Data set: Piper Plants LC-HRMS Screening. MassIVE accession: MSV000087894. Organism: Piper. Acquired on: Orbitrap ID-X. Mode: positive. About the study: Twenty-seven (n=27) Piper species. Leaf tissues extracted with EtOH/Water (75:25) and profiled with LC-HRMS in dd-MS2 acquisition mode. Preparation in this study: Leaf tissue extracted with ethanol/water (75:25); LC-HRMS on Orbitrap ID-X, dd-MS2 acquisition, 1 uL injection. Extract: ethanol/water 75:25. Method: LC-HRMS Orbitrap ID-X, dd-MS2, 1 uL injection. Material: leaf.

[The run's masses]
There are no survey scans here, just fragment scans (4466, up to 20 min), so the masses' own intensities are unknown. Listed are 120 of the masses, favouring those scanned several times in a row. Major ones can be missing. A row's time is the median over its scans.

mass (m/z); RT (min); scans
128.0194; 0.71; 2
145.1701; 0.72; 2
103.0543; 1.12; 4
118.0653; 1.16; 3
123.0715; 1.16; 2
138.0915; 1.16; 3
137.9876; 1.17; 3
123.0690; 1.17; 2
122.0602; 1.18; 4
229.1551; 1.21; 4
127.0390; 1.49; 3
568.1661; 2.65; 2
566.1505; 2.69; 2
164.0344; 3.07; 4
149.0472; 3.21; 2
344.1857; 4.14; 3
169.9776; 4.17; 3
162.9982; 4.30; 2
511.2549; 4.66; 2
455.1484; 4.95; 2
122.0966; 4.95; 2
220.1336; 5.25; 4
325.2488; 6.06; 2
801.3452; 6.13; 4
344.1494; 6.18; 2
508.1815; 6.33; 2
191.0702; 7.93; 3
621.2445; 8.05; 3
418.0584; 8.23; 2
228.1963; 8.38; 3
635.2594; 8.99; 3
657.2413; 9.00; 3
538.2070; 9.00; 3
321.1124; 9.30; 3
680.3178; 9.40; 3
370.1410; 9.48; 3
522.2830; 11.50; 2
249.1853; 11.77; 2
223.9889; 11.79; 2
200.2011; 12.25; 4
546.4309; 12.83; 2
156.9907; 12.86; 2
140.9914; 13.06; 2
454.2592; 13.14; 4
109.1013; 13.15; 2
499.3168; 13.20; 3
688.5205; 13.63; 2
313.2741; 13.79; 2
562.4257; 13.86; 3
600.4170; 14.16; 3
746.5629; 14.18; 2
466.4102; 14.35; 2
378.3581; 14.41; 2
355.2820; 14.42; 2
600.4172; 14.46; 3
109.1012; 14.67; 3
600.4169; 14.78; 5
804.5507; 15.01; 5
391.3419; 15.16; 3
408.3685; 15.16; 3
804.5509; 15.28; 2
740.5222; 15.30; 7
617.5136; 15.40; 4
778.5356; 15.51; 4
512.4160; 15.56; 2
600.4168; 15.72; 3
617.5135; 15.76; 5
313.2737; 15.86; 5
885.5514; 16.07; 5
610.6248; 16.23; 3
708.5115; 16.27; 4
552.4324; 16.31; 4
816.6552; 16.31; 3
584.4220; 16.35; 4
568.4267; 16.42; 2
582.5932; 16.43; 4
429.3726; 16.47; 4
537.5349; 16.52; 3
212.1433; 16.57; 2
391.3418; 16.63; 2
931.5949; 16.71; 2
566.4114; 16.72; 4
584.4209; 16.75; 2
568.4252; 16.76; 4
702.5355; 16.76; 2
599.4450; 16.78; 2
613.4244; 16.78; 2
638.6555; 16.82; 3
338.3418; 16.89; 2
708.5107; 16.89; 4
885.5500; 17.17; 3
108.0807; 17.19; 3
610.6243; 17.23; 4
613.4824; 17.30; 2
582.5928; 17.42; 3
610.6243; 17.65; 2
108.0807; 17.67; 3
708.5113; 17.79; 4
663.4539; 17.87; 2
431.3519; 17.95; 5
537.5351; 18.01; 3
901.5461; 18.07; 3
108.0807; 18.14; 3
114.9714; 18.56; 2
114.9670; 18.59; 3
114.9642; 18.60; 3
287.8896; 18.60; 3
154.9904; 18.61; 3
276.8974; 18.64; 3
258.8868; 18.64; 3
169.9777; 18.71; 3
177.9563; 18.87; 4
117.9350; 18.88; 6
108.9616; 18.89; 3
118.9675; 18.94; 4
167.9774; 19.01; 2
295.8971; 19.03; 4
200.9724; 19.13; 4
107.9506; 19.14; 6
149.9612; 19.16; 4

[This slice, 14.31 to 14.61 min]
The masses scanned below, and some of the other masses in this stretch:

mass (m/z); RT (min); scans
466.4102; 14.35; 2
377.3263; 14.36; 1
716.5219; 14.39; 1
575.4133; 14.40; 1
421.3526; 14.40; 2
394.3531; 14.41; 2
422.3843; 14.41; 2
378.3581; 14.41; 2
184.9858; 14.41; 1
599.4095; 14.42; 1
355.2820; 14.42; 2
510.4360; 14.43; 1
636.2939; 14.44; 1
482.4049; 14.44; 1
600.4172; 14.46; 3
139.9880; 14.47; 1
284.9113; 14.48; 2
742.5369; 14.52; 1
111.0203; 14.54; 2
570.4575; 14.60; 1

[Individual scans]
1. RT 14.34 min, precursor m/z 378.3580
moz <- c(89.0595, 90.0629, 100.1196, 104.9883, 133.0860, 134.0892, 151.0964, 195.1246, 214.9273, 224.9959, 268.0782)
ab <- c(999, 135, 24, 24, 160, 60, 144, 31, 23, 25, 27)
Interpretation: Likely formula C21H44O4 ([M+NH4]+, ion C21H48NO4+). Confidence 0.98. Likely class: Organooxygen compounds.
Peak formulas, by exact mass:
  151.0964 C6H15O4+
Candidates for C21H44O4 [M+NH4]+, with the chance of each:
  2-[2-(2-pentadecoxyethoxy)ethoxy]ethanol, CCCCCCCCCCCCCCCOCCOCCOCCO 0.48
  none of these 0.52

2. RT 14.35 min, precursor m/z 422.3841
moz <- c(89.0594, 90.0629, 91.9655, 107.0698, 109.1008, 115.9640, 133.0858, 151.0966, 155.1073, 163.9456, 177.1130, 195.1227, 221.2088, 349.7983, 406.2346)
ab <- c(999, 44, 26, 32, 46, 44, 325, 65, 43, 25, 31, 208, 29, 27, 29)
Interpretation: Likely formula C23H48O5 ([M+NH4]+, ion C23H52NO5+). Confidence 0.94. Likely class: Organooxygen compounds.
Peak formulas, by exact mass:
  109.1008 C8H13+
  151.0966 C6H15O4+
  155.1073 C9H15O2+
  195.1227 C8H19O5+
Candidates for C23H48O5 [M+NH4]+, with the chance of each:
  2-[2-[2-(2-pentadecoxyethoxy)ethoxy]ethoxy]ethanol, CCCCCCCCCCCCCCCOCCOCCOCCOCCO 0.52
  none of these 0.48

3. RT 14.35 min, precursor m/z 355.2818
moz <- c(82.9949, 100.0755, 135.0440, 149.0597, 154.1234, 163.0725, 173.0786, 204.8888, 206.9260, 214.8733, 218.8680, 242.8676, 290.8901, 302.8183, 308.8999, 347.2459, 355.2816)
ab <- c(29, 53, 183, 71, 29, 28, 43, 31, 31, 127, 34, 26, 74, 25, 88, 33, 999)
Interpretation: Tentative composition C19H40NaO4+. This ion alone may not settle the call.

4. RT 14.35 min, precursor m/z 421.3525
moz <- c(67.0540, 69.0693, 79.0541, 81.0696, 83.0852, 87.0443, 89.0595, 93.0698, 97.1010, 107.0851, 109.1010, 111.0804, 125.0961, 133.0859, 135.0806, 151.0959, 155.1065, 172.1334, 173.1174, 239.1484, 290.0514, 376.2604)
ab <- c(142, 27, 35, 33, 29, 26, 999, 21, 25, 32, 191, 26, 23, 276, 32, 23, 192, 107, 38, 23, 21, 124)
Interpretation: Likely formula C23H48O6 ([M+H]+, ion C23H49O6+). Confidence 0.83.
Peak formulas, by exact mass:
  67.0540 C5H7+
  109.1010 C8H13+
  155.1065 C9H15O2+
Candidates for C23H48O6 [M+H]+, with the chance of each:
  2-[2-[2-[2-(2-tridecoxyethoxy)ethoxy]ethoxy]ethoxy]ethanol, CCCCCCCCCCCCCOCCOCCOCCOCCOCCO 0.24
  none of these 0.76

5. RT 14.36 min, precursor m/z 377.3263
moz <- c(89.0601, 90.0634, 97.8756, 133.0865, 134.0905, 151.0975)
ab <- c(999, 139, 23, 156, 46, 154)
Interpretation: Likely formula C21H44O5 ([M+H]+, ion C21H45O5+). Confidence 0.96.

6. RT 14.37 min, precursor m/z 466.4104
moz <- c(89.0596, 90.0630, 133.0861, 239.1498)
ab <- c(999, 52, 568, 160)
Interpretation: Tentative composition C25H56NO6+. Confidence 0.50.

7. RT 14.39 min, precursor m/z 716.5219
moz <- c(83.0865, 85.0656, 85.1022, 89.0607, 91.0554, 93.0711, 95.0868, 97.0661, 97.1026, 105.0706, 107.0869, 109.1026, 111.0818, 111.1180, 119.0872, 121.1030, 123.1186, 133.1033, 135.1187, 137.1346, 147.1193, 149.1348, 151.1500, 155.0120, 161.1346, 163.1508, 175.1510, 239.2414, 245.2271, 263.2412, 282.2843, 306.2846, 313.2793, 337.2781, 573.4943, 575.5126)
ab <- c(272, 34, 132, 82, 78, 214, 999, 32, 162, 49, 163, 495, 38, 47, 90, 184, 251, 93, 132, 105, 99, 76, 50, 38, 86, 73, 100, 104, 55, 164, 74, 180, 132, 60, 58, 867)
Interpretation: Ion formula C39H75NO8P+; adduct and structure open.

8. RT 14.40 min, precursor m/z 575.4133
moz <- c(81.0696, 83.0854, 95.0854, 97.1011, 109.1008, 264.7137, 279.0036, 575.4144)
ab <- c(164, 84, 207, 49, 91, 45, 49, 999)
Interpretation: Likely formula C29H60O9 ([M+Na]+, ion C29H60NaO9+). This ion alone may not settle the call. Confidence 0.80.
Peak formulas, by exact mass:
  81.0696 C6H9+
  83.0854 C6H11+
  95.0854 C7H11+
  97.1011 C7H13+
  109.1008 C8H13+
  575.4144 precursor

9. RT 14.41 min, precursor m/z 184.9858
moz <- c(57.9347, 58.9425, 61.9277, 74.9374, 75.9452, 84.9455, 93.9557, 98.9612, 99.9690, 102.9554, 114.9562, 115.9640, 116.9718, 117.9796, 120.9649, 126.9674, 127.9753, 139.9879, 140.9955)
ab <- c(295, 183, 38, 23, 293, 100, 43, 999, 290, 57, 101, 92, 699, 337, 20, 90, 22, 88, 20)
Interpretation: Likely inorganic or metal-containing ion. Confidence 0.80.

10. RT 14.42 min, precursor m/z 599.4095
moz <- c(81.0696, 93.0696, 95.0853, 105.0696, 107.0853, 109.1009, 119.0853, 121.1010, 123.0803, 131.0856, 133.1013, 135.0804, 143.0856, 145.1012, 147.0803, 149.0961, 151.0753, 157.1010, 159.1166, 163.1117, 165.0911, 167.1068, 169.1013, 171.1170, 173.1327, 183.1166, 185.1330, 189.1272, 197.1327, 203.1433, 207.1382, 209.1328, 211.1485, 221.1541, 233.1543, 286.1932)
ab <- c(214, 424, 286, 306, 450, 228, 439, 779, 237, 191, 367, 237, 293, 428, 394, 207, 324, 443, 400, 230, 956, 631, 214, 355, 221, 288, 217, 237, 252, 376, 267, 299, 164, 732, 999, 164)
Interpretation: Ion formula C40H55O4+; adduct and structure open. Confidence 0.99. Likely class: Prenol lipids.
Peak formulas, by exact mass:
  81.0696 C6H9+
  93.0696 C7H9+
  95.0853 C7H11+
  105.0696 C8H9+
  107.0853 C8H11+
  109.1009 C8H13+
  119.0853 C9H11+
  121.1010 C9H13+
  123.0803 C8H11O+
  131.0856 C10H11+
  133.1013 C10H13+
  135.0804 C9H11O+
  143.0856 C11H11+
  145.1012 C11H13+
  147.0803 C10H11O+
  149.0961 C10H13O+
  151.0753 C9H11O2+
  157.1010 C12H13+
  159.1166 C12H15+
  163.1117 C11H15O+
  165.0911 C10H13O2+
  167.1068 C10H15O2+
  169.1013 C13H13+
  171.1170 C13H15+
  173.1327 C13H17+
  183.1166 C14H15+
  185.1330 C14H17+
  189.1272 C13H17O+
  197.1327 C15H17+
  203.1433 C14H19O+
  207.1382 C13H19O2+
  209.1328 C16H17+
  211.1485 C16H19+
  221.1541 C14H21O2+
  233.1543 C15H21O2+
  286.1932 C19H26O2+•

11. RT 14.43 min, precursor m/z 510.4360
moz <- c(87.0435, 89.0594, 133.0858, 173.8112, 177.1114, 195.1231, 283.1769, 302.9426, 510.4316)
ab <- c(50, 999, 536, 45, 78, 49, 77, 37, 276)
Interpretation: Likely formula C27H56O7 ([M+NH4]+, ion C27H60NO7+). Confidence 0.95. Likely class: Organooxygen compounds.
Peak formulas, by exact mass:
  87.0435 C4H7O2+
  195.1231 C8H19O5+
  510.4316 precursor
Candidates for C27H56O7 [M+NH4]+, with the chance of each:
  CCCCCCCCCCCCCCCOCCOCCOCCOCCOCCOCCO 0.50
  none of these 0.50

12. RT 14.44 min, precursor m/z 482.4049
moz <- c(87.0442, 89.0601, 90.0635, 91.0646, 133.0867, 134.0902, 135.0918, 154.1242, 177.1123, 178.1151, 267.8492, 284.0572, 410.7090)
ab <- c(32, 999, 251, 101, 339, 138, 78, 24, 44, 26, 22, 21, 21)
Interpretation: Tentative composition C25H56NO7+. This spectrum alone may not be enough to confirm it. Confidence 0.59.
Candidates for C25H52O7 [M+NH4]+, with the chance of each:
  CCCCCCCCCCCCCOCCOCCOCCOCCOCCOCCO 0.14
  CCCCCCCCCCCC(C)OCCOCCOCCOCCOCCOCCO (in silico) 0.03
  none of these 0.83

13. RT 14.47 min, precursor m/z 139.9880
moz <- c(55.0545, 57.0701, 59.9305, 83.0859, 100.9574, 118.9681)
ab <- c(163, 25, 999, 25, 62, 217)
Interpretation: Likely inorganic or metal-containing ion. This scan alone may not settle the call. Confidence 0.78.

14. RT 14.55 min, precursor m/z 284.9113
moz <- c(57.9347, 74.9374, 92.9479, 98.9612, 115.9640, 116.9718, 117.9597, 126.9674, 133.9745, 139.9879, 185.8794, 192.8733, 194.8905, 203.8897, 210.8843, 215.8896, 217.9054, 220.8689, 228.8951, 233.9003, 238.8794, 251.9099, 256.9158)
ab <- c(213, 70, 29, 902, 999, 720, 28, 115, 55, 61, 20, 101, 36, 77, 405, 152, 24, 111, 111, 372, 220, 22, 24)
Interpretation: Likely inorganic or metal-containing ion. Confidence 0.80.

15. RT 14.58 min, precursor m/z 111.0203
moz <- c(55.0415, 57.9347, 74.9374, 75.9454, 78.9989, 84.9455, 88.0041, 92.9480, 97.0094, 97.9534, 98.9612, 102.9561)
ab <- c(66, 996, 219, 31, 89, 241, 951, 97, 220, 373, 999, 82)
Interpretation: Likely inorganic or metal-containing ion. Confidence 0.80.

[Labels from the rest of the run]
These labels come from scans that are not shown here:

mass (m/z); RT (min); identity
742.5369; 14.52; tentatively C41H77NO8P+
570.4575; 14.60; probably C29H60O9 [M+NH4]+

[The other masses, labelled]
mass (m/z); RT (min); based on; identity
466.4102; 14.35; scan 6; tentatively C25H56NO6+
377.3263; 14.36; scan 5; probably C21H44O5 [M+H]+
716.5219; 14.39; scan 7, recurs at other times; probably C39H75NO8P+ (perhaps background, or a peak's tail)
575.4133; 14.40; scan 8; probably C29H60O9 [M+Na]+
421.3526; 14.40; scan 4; probably C23H48O6 [M+H]+
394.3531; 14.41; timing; probably [M+NH4]+ of the molecule that gives 377.3263 (C21H44O5)
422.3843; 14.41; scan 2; probably C23H48O5 [M+NH4]+
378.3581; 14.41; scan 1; probably C21H44O4 [M+NH4]+
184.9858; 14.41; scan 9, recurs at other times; probably an inorganic or metal-containing ion (perhaps background, or a peak's tail)
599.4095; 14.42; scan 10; C40H55O4+
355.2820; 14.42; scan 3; tentatively C19H40NaO4+
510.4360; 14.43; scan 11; probably C27H56O7 [M+NH4]+
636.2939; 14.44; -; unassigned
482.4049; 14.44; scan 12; tentatively C25H56NO7+
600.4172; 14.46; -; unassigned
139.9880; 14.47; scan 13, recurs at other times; probably an inorganic or metal-containing ion (perhaps background, or a peak's tail)
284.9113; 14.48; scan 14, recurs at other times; probably an inorganic or metal-containing ion (perhaps background, or a peak's tail)
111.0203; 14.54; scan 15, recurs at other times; probably an inorganic or metal-containing ion (perhaps background, or a peak's tail)

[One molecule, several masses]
- At 14.36 min, 2 masses probably come from one molecule, C21H44O5: 377.3263 [M+H]+ and 394.3531 [M+NH4]+.